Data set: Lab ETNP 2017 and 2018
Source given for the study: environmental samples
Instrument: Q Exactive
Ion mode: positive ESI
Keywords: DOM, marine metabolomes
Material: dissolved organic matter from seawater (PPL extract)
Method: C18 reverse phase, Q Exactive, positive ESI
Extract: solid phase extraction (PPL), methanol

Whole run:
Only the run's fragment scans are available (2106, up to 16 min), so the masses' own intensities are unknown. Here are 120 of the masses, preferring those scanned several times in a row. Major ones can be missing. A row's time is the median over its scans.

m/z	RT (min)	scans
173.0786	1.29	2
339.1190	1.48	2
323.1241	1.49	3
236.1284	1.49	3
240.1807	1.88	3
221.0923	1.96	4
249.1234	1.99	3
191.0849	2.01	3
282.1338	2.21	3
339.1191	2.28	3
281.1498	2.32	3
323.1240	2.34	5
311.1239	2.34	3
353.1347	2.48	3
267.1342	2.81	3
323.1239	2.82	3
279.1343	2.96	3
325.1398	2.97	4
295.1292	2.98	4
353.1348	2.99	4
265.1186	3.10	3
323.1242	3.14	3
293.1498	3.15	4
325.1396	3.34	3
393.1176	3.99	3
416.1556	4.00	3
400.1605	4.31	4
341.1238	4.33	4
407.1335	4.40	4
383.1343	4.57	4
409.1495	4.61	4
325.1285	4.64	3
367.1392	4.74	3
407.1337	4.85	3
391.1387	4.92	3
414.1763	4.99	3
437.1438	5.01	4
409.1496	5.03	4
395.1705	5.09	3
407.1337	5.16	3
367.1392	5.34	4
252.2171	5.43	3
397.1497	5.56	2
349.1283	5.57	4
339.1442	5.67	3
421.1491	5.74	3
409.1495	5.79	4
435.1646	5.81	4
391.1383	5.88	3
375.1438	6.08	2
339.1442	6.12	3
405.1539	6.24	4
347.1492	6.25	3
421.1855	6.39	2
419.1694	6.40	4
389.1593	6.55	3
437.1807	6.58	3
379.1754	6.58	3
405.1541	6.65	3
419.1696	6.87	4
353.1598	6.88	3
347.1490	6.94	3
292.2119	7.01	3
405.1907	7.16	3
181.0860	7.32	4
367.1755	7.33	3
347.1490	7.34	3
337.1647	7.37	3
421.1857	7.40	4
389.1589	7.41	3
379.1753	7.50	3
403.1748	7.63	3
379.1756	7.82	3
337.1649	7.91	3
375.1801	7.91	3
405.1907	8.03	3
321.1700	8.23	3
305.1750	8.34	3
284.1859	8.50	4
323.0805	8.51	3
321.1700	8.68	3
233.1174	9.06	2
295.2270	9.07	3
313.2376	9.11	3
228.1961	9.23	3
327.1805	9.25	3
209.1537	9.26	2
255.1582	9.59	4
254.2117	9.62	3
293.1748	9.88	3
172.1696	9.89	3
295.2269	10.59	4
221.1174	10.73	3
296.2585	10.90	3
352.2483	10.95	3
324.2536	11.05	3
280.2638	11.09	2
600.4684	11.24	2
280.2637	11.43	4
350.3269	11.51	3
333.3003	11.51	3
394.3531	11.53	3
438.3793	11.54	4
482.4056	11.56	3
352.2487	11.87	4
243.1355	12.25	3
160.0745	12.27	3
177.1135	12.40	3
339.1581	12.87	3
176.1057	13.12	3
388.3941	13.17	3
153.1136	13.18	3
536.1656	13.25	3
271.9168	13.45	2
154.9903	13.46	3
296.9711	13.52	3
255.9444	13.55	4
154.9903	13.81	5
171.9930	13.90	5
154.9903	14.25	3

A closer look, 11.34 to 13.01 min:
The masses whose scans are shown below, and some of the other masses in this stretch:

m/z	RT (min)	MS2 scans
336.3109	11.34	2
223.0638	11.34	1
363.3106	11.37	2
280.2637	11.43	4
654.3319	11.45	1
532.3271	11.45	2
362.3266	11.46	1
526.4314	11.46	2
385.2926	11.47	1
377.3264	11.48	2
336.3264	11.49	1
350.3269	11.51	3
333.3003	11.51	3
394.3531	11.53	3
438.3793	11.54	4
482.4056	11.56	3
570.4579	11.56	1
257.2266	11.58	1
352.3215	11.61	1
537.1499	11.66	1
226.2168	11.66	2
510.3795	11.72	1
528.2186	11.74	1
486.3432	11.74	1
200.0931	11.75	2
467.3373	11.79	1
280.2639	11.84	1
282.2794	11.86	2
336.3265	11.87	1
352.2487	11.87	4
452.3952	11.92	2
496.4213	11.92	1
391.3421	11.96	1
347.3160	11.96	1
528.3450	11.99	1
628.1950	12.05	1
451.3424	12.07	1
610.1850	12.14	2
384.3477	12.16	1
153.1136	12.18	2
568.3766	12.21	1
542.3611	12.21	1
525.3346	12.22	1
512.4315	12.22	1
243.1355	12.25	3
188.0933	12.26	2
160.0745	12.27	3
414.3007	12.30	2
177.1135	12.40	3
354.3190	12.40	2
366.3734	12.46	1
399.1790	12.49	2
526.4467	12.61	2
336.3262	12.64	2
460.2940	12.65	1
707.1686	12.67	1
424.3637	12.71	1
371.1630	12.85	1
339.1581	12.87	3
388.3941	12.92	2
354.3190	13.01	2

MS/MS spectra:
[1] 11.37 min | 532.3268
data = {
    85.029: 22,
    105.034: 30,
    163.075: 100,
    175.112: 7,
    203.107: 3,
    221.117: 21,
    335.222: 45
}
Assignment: Likely formula C30H42O7 ([M+NH4]+, ion C30H46NO7+).
Peak assignments: 85.029: C4H5O2+; 105.034: C7H5O+; 163.075: C10H11O2+; 175.112: C12H15O+; 221.117: C13H17O3+; 335.222: C20H31O4+ (loss of C10H15NO3)

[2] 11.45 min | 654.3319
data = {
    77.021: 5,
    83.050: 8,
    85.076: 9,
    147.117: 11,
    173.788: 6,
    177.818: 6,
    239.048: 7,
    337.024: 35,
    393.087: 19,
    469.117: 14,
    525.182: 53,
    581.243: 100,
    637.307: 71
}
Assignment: [M+NH4]+ of C33H50O8P2; best candidate, uncertain: CC(C)(C)c1ccc(OP2(=O)OCC3(CO2)COP(=O)(Oc2ccc(C(C)(C)C)cc2C(C)(C)C)OC3)c(C(C)(C)C)c1. Class: Organic phosphoric acids and derivatives.
Peak assignments: 83.050: C5H7O+; 147.117: C11H15+; 239.048: C11H12O4P+; 337.024: C11H15O8P2+; 393.087: C15H23O8P2+; 469.117: C21H27O8P2+ (loss of C12H27N); 525.182: C25H35O8P2+ (loss of C8H19N); 581.243: C29H43O8P2+ (loss of C4H11N); 637.307: C33H51O8P2+ (loss of NH3)
Chance of each structure for C33H50O8P2 [M+NH4]+: CC(C)(C)c1ccc(OP2(=O)OCC3(CO2)COP(=O)(Oc2ccc(C(C)(C)C)cc2C(C)(C)C)OC3)c(C(C)(C)C)c1: 66%; other: 34%

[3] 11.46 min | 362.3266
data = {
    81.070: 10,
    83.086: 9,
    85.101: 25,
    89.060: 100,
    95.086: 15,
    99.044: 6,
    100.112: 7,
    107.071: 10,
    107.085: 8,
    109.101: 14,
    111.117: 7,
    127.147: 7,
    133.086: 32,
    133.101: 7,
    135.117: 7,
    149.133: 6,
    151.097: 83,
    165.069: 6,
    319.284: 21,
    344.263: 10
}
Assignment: Composition C20H44NO4+; not identified further.
Peak assignments: 81.070: C6H9+; 83.086: C6H11+; 85.101: C6H13+; 95.086: C7H11+; 99.044: C5H7O2+; 100.112: C6H14N+; 107.071: C4H11O3+; 107.085: C8H11+; 109.101: C8H13+; 111.117: C8H15+; 127.147: C9H19+; 133.101: C10H13+; 135.117: C10H15+; 149.133: C11H17+; 151.097: C6H15O4+; 319.284: C18H39O4+ (loss of C2H5N)

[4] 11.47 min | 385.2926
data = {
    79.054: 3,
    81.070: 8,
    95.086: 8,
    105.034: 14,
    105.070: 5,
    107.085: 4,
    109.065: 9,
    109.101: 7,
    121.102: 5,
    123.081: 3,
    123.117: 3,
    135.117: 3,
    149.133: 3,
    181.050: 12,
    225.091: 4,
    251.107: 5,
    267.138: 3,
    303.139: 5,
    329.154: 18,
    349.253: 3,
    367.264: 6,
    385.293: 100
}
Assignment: Composition C20H42NaO5+; not identified further. Another ion of the same compound would help confirm this.

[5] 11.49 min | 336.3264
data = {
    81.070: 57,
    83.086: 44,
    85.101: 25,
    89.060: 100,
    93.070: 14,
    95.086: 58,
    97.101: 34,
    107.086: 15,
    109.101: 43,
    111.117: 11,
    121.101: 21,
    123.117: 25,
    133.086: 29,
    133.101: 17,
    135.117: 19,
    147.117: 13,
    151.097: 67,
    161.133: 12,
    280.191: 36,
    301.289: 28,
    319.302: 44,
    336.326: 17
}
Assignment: Ion formula probably C22H42NO+.
Peak assignments: 81.070: C6H9+; 83.086: C6H11+; 85.101: C6H13+; 93.070: C7H9+; 95.086: C7H11+; 97.101: C7H13+; 107.086: C8H11+; 109.101: C8H13+; 111.117: C8H15+; 121.101: C9H13+; 123.117: C9H15+; 133.101: C10H13+; 135.117: C10H15+; 147.117: C11H15+; 161.133: C12H17+; 301.289: C22H37+ (loss of H2O + NH3); 336.326: C22H42NO+ precursor

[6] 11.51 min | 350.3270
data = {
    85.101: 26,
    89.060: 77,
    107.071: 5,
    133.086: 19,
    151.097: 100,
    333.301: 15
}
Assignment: Tentatively 2-[2-(2-tridecoxyethoxy)ethoxy]ethanol, CCCCCCCCCCCCCOCCOCCOCCO or a related isomer (C19H40O4, [M+NH4]+). Class: Organooxygen compounds.
Peak assignments: 85.101: C6H13+; 107.071: C4H11O3+; 151.097: C6H15O4+ (loss of C13H29N); 333.301: C19H41O4+ (loss of NH3)

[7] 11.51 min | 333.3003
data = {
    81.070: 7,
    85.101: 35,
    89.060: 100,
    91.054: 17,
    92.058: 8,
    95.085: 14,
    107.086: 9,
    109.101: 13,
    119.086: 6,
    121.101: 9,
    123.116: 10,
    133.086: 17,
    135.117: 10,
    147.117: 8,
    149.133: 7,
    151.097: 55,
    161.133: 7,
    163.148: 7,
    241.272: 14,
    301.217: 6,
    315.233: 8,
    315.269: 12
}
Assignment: Appears at about the same time as scan 6, and the two masses fit one molecule, C19H40O4, as [M+NH4]+ there and [M+H]+ here. Tentatively 2-[2-(2-tridecoxyethoxy)ethoxy]ethanol, CCCCCCCCCCCCCOCCOCCOCCO or a related isomer (C19H40O4, [M+H]+).
Peak assignments: 81.070: C6H9+; 85.101: C6H13+; 91.054: C7H7+; 95.085: C7H11+; 107.086: C8H11+; 109.101: C8H13+; 119.086: C9H11+; 121.101: C9H13+; 123.116: C9H15+; 135.117: C10H15+; 147.117: C11H15+; 149.133: C11H17+; 151.097: C6H15O4+ (loss of C13H26); 161.133: C12H17+; 163.148: C12H19+
Chance of each structure for C19H40O4 [M+H]+: 2-[2-(2-tridecoxyethoxy)ethoxy]ethanol, CCCCCCCCCCCCCOCCOCCOCCO: 17%; other: 83%

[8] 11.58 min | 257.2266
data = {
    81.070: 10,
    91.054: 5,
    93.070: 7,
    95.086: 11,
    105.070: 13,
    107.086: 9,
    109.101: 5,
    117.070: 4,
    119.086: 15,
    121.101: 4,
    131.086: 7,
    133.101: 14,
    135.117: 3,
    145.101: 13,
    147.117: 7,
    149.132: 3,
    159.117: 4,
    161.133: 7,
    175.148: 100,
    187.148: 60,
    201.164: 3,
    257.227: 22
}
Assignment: Composition C19H29+; not identified further.
Peak assignments: 81.070: C6H9+ (loss of C13H20); 91.054: C7H7+ (loss of C12H22); 93.070: C7H9+ (loss of C12H20); 95.086: C7H11+ (loss of C12H18); 105.070: C8H9+ (loss of C11H20); 107.086: C8H11+ (loss of C11H18); 109.101: C8H13+ (loss of C11H16); 119.086: C9H11+ (loss of C10H18); 131.086: C10H11+ (loss of C9H18); 133.101: C10H13+ (loss of C9H16); 145.101: C11H13+ (loss of C8H16); 147.117: C11H15+ (loss of C8H14); 159.117: C12H15+ (loss of C7H14); 161.133: C12H17+ (loss of C7H12); 175.148: C13H19+ (loss of C6H10); 187.148: C14H19+ (loss of C5H10); 257.227: C19H29+ precursor

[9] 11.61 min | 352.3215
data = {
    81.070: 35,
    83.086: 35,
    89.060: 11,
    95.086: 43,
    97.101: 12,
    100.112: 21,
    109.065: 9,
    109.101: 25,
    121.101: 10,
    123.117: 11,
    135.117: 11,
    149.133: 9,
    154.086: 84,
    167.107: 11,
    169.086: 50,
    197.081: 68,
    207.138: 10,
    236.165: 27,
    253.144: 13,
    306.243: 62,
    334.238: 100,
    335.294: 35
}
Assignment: Composition C22H42NO2+; not identified further.
Peak assignments: 81.070: C6H9+; 83.086: C6H11+; 95.086: C7H11+; 97.101: C7H13+; 109.065: C7H9O+; 109.101: C8H13+; 121.101: C9H13+; 123.117: C9H15+; 135.117: C10H15+; 149.133: C11H17+; 154.086: C8H12NO2+ (loss of C14H30); 167.107: C10H15O2+ (loss of C12H27N); 335.294: C22H39O2+ (loss of NH3)

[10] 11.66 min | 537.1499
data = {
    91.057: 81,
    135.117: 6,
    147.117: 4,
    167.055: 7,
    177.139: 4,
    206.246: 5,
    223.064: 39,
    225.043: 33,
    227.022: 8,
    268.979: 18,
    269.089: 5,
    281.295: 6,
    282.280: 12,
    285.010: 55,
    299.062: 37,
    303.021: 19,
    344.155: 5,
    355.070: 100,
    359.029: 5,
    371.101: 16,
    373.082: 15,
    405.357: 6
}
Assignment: Reads as siloxane background ion.

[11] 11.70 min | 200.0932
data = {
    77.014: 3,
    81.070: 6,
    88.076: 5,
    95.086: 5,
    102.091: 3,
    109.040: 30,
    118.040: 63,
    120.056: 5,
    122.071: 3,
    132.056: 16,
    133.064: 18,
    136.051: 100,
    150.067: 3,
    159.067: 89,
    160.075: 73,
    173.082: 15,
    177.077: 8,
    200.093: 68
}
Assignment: Composition C10H10N5+; not identified further.
Peak assignments: 118.040: C6H4N3+ (loss of C4H6N2); 120.056: C6H6N3+ (loss of C4H4N2); 132.056: C7H6N3+ (loss of C3H4N2); 133.064: C7H7N3+•; 159.067: C8H7N4+ (loss of C2H3N); 160.075: C8H8N4+•; 173.082: C9H9N4+ (loss of HCN); 200.093: C10H10N5+ precursor

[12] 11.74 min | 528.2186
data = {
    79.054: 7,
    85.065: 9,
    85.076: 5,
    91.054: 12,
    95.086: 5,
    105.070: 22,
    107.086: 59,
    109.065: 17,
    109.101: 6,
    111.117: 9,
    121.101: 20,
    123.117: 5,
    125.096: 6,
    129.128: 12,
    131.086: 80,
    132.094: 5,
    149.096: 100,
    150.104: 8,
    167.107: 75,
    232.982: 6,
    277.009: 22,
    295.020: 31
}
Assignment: By mass alone: 167.107 C10H15O2+, 149.096 C10H13O+, 131.086 C10H11+, 129.128 C8H17O+, 125.096 C8H13O+, 121.101 C9H13+, 111.117 C8H15+, 109.101 C8H13+, 109.065 C7H9O+, 107.086 C8H11+, 105.070 C8H9+, 95.086 C7H11+, 91.054 C7H7+, 85.076 C4H9N2+, 85.065 C5H9O+, 79.054 C6H7+. Formula candidates: C23H34N3O11+ 0.40.

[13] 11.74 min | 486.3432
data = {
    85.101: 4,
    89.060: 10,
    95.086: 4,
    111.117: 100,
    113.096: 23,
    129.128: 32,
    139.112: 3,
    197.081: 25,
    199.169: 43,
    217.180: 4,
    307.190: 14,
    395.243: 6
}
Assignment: Formula candidates: C26H48NO7+ 0.66. If C26H48NO7+: peaks explained: 199.169 C12H23O2+, 197.081 C10H13O4+, 129.128 C8H17O+, 113.096 C7H13O+, 111.117 C8H15+.

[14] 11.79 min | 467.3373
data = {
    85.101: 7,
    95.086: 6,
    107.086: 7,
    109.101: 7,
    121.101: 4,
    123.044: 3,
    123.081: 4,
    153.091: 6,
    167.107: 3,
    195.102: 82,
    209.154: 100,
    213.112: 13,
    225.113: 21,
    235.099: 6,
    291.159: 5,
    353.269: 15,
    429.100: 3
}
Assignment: Formula C27H46O6 ([M+H]+), rings plus double bonds: 5. No structure assigned.
Peak assignments: 85.101: C6H13+; 95.086: C7H11+; 107.086: C8H11+; 109.101: C8H13+; 121.101: C9H13+; 123.081: C8H11O+; 153.091: C9H13O2+; 195.102: C11H15O3+; 209.154: C13H21O2+; 213.112: C11H17O4+; 225.113: C12H17O4+; 353.269: C21H37O4+ (loss of C6H10O2)

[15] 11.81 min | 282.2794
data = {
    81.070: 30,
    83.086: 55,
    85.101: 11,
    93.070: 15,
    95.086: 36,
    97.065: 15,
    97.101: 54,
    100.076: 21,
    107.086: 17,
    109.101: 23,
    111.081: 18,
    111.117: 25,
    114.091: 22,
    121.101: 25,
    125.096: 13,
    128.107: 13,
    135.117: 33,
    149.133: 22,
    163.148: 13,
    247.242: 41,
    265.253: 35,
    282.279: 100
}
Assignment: A weak lead: FA 18:1 amide, C18H35NO, [M+H]+.
Peak assignments: 81.070: C6H9+; 83.086: C6H11+ (loss of C12H25NO); 85.101: C6H13+ (loss of C12H23NO); 93.070: C7H9+; 95.086: C7H11+ (loss of C11H25NO); 97.065: C6H9O+ (loss of C12H27N); 97.101: C7H13+ (loss of C11H23NO); 100.076: C5H10NO+ (loss of C13H26); 107.086: C8H11+; 109.101: C8H13+ (loss of C10H23NO); 111.081: C7H11O+ (loss of C11H25N); 111.117: C8H15+ (loss of C10H21NO); 114.091: C6H12NO+ (loss of C12H24); 121.101: C9H13+; 125.096: C8H13O+ (loss of C10H23N); 128.107: C7H14NO+ (loss of C11H22); 135.117: C10H15+; 149.133: C11H17+; 247.242: C18H31+ (loss of H2O + NH3); 265.253: C18H33O+ (loss of NH3); 282.279: C18H36NO+ precursor

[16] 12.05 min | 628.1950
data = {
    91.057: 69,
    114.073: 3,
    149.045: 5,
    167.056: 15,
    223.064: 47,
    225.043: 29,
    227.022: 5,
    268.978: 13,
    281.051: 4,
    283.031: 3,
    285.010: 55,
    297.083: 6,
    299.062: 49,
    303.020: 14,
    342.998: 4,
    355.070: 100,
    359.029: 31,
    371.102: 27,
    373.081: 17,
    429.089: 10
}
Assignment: Reads as siloxane background ion.

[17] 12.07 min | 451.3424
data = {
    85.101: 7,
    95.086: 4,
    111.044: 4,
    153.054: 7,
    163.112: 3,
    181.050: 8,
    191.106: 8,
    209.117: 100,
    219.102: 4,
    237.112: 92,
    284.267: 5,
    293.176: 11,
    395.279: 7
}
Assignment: Formula candidates: C27H47O5+ 0.90. If C27H47O5+: peaks explained: 395.279 C23H39O5+, 293.176 C17H25O4+, 237.112 C13H17O4+, 209.117 C12H17O3+, 191.106 C12H15O2+, 181.050 C9H9O4+, 153.054 C8H9O3+, 85.101 C6H13+.

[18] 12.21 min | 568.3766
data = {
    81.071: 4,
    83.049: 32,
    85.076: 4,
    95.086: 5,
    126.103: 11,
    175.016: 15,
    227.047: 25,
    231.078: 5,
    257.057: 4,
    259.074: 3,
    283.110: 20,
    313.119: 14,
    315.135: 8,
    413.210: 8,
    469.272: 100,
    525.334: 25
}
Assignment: Formula candidates: C31H55NO6P+ 0.78. The first would be C31H54NO6P as [M+H]+. If C31H55NO6P+: peaks explained: 525.334 C29H50O6P+, 469.272 C25H42O6P+, 413.210 C21H34O6P+, 315.135 C15H24O5P+, 313.119 C15H22O5P+, 283.110 C14H20O4P+, 231.078 C10H16O4P+, 227.047 C10H12O4P+, 175.016 C6H8O4P+, 95.086 C7H11+, 83.049 C5H7O+.

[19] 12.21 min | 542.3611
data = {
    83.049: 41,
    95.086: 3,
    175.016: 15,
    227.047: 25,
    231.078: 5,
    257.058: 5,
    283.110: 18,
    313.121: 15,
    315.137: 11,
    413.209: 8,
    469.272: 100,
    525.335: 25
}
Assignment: Likely formula C29H49O6P ([M+NH4]+, ion C29H53NO6P+).
Peak assignments: 83.049: C5H7O+; 175.016: C6H8O4P+; 227.047: C10H12O4P+; 231.078: C10H16O4P+; 257.058: C11H14O5P+; 283.110: C14H20O4P+; 313.121: C15H22O5P+; 315.137: C15H24O5P+; 413.209: C21H34O6P+ (loss of C8H19N); 469.272: C25H42O6P+ (loss of C4H11N); 525.335: C29H50O6P+ (loss of NH3)

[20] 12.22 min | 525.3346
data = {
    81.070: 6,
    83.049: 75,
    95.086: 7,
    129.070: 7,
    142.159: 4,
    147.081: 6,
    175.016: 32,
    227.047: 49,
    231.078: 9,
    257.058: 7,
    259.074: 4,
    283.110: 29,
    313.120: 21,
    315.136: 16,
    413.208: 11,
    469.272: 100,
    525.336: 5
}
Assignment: Appears at about the same time as scan 19, and the two masses fit one molecule, C29H49O6P, as [M+NH4]+ there and [M+H]+ here. That would make the ion C29H50O6P+.
Peak assignments: 81.070: C6H9+; 83.049: C5H7O+; 95.086: C7H11+; 129.070: C10H9+; 147.081: C10H11O+; 175.016: C6H8O4P+; 227.047: C10H12O4P+; 231.078: C10H16O4P+; 257.058: C11H14O5P+; 283.110: C14H20O4P+; 313.120: C15H22O5P+; 315.136: C15H24O5P+; 413.208: C21H34O6P+ (loss of C8H16); 469.272: C25H42O6P+ (loss of C4H8); 525.336: C29H50O6P+ precursor

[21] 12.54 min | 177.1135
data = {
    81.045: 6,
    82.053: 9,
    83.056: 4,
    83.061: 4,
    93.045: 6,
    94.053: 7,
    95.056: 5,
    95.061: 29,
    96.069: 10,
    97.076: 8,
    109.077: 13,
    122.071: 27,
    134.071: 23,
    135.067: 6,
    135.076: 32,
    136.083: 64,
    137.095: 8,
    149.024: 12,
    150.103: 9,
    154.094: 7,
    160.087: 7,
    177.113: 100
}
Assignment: Composition C9H13N4+; not identified further.
Peak assignments: 81.045: C4H5N2+ (loss of C5H8N2); 83.061: C4H7N2+ (loss of C5H6N2); 93.045: C5H5N2+ (loss of C4H8N2); 94.053: C5H6N2+•; 95.061: C5H7N2+ (loss of C4H6N2); 97.076: C5H9N2+ (loss of C4H4N2); 109.077: C6H9N2+ (loss of C3H4N2); 122.071: C6H8N3+ (loss of C3H5N); 134.071: C7H8N3+ (loss of C2H5N); 135.067: C6H7N4+ (loss of C3H6); 137.095: C7H11N3+•; 150.103: C8H12N3+ (loss of HCN); 160.087: C9H10N3+ (loss of NH3); 177.113: C9H13N4+ precursor

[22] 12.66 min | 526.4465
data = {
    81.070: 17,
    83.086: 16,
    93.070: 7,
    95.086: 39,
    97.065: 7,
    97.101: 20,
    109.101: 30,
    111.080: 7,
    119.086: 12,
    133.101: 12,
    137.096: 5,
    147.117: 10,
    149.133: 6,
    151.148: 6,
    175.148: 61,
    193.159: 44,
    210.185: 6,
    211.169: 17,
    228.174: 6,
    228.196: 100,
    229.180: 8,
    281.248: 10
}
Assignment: Precursor ion composition C31H60NO5+; no structure assigned.
Peak assignments: 81.070: C6H9+; 83.086: C6H11+; 93.070: C7H9+; 95.086: C7H11+; 97.065: C6H9O+; 97.101: C7H13+; 109.101: C8H13+; 111.080: C7H11O+; 119.086: C9H11+; 133.101: C10H13+; 137.096: C9H13O+; 147.117: C11H15+; 149.133: C11H17+; 151.148: C11H19+; 175.148: C13H19+; 193.159: C13H21O+; 210.185: C13H24NO+; 211.169: C13H23O2+; 228.196: C13H26NO2+; 229.180: C13H25O3+; 281.248: C18H33O2+

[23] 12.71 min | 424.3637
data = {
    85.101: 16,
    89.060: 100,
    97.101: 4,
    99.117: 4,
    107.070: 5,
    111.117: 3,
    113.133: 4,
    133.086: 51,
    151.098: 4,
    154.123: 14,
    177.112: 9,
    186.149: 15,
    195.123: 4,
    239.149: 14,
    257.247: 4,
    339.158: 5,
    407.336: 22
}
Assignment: [M+NH4]+ of C22H46O6; probably Laureth-5, CCCCCCCCCCCCOCCOCCOCCOCCOCCO or a near isomer.
Peak assignments: 85.101: C6H13+; 107.070: C4H11O3+; 151.098: C6H15O4+; 154.123: C9H16NO+; 186.149: C10H20NO2+; 195.123: C8H19O5+; 239.149: C10H23O6+ (loss of C12H27N); 407.336: C22H47O6+ (loss of NH3)

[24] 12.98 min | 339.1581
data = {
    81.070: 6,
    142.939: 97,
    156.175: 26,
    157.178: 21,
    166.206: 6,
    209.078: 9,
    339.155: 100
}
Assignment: By mass alone: 156.175 C10H22N+, 81.070 C6H9+.

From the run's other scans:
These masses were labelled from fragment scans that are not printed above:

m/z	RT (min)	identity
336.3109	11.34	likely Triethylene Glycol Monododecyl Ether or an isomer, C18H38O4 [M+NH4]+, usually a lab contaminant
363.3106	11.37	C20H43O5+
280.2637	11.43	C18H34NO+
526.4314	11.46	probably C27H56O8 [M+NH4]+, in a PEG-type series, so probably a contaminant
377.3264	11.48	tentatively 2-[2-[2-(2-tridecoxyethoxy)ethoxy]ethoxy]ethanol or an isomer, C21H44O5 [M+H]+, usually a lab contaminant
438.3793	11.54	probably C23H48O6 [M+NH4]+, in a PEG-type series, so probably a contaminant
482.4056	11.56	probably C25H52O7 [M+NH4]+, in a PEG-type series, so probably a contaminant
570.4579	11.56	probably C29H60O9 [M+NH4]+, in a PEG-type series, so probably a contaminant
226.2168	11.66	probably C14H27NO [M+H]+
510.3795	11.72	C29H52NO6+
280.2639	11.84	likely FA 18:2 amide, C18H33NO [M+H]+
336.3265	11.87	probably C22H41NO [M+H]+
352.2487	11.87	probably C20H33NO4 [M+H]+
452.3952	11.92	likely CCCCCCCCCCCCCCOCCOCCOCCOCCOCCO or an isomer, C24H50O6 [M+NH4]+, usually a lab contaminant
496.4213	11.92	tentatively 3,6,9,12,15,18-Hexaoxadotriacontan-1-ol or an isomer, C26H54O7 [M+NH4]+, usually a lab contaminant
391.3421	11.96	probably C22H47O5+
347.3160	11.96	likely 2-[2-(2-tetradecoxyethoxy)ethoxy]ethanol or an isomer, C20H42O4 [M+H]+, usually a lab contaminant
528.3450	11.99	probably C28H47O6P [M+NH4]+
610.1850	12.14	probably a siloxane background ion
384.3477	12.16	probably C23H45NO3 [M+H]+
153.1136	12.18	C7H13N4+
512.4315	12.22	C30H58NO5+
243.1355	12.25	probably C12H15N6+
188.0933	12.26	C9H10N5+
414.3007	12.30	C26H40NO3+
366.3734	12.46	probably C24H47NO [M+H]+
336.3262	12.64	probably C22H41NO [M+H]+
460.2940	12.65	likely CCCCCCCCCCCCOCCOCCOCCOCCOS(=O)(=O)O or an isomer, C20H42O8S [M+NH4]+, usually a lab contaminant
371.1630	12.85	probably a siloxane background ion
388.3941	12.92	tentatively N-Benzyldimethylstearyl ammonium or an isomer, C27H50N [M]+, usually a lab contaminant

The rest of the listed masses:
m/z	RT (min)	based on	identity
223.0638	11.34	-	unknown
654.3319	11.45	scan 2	tentatively CC(C)(C)c1ccc(OP2(=O)OCC3(CO2)COP(=O)(Oc2ccc(C(C)(C)C)cc2C(C)(C)C)OC3)c(C(C)(C)C)c1, C33H50O8P2 [M+NH4]+, usually a lab contaminant
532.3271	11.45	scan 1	probably C30H42O7 [M+NH4]+
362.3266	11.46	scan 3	C20H44NO4+
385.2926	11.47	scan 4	probably C20H42NaO5+
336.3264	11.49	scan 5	tentatively C22H42NO+
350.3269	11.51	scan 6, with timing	probably [M+NH4]+ of the molecule that gives 333.3003 (tentatively 2-[2-(2-tridecoxyethoxy)ethoxy]ethanol or an isomer), usually a lab contaminant
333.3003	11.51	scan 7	tentatively 2-[2-(2-tridecoxyethoxy)ethoxy]ethanol or an isomer, C19H40O4 [M+H]+, usually a lab contaminant
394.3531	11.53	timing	probably [M+NH4]+ of the molecule that gives 377.3264 (C21H44O5), usually a lab contaminant
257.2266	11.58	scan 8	C19H29+
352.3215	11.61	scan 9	C22H42NO2+
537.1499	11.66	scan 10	probably a siloxane background ion
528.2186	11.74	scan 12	unknown
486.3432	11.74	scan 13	unknown
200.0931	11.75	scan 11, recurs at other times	C10H10N5+ (perhaps background, or a peak's tail)
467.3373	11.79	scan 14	probably C27H46O6 [M+H]+
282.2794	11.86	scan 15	tentatively FA 18:1 amide, C18H35NO [M+H]+, usually a lab contaminant
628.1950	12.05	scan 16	probably a siloxane background ion
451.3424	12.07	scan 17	unknown
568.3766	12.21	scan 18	unknown
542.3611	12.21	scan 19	probably C29H49O6P [M+NH4]+
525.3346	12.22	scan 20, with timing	probably [M+H]+ of the molecule that gives 542.3611 (C29H49O6P)
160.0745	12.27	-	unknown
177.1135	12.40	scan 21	C9H13N4+
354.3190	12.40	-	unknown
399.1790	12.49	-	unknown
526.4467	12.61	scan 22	C31H60NO5+
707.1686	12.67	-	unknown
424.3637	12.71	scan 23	likely Laureth-5 or an isomer, C22H46O6 [M+NH4]+, usually a lab contaminant
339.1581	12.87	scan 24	unknown
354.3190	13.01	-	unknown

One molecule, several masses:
- At 11.48 min, 2 masses probably come from one molecule, tentatively 2-[2-[2-(2-tridecoxyethoxy)ethoxy]ethoxy]ethanol or an isomer (C21H44O5), usually a lab contaminant: 377.3264 [M+H]+ and 394.3531 [M+NH4]+.
- At 11.51 min, 2 masses probably come from one molecule, tentatively 2-[2-(2-tridecoxyethoxy)ethoxy]ethanol or an isomer (C19H40O4), usually a lab contaminant: 333.3003 [M+H]+ and 350.3269 [M+NH4]+.
- At 12.21 min, 2 masses probably come from one molecule, C29H49O6P: 542.3611 [M+NH4]+ and 525.3346 [M+H]+.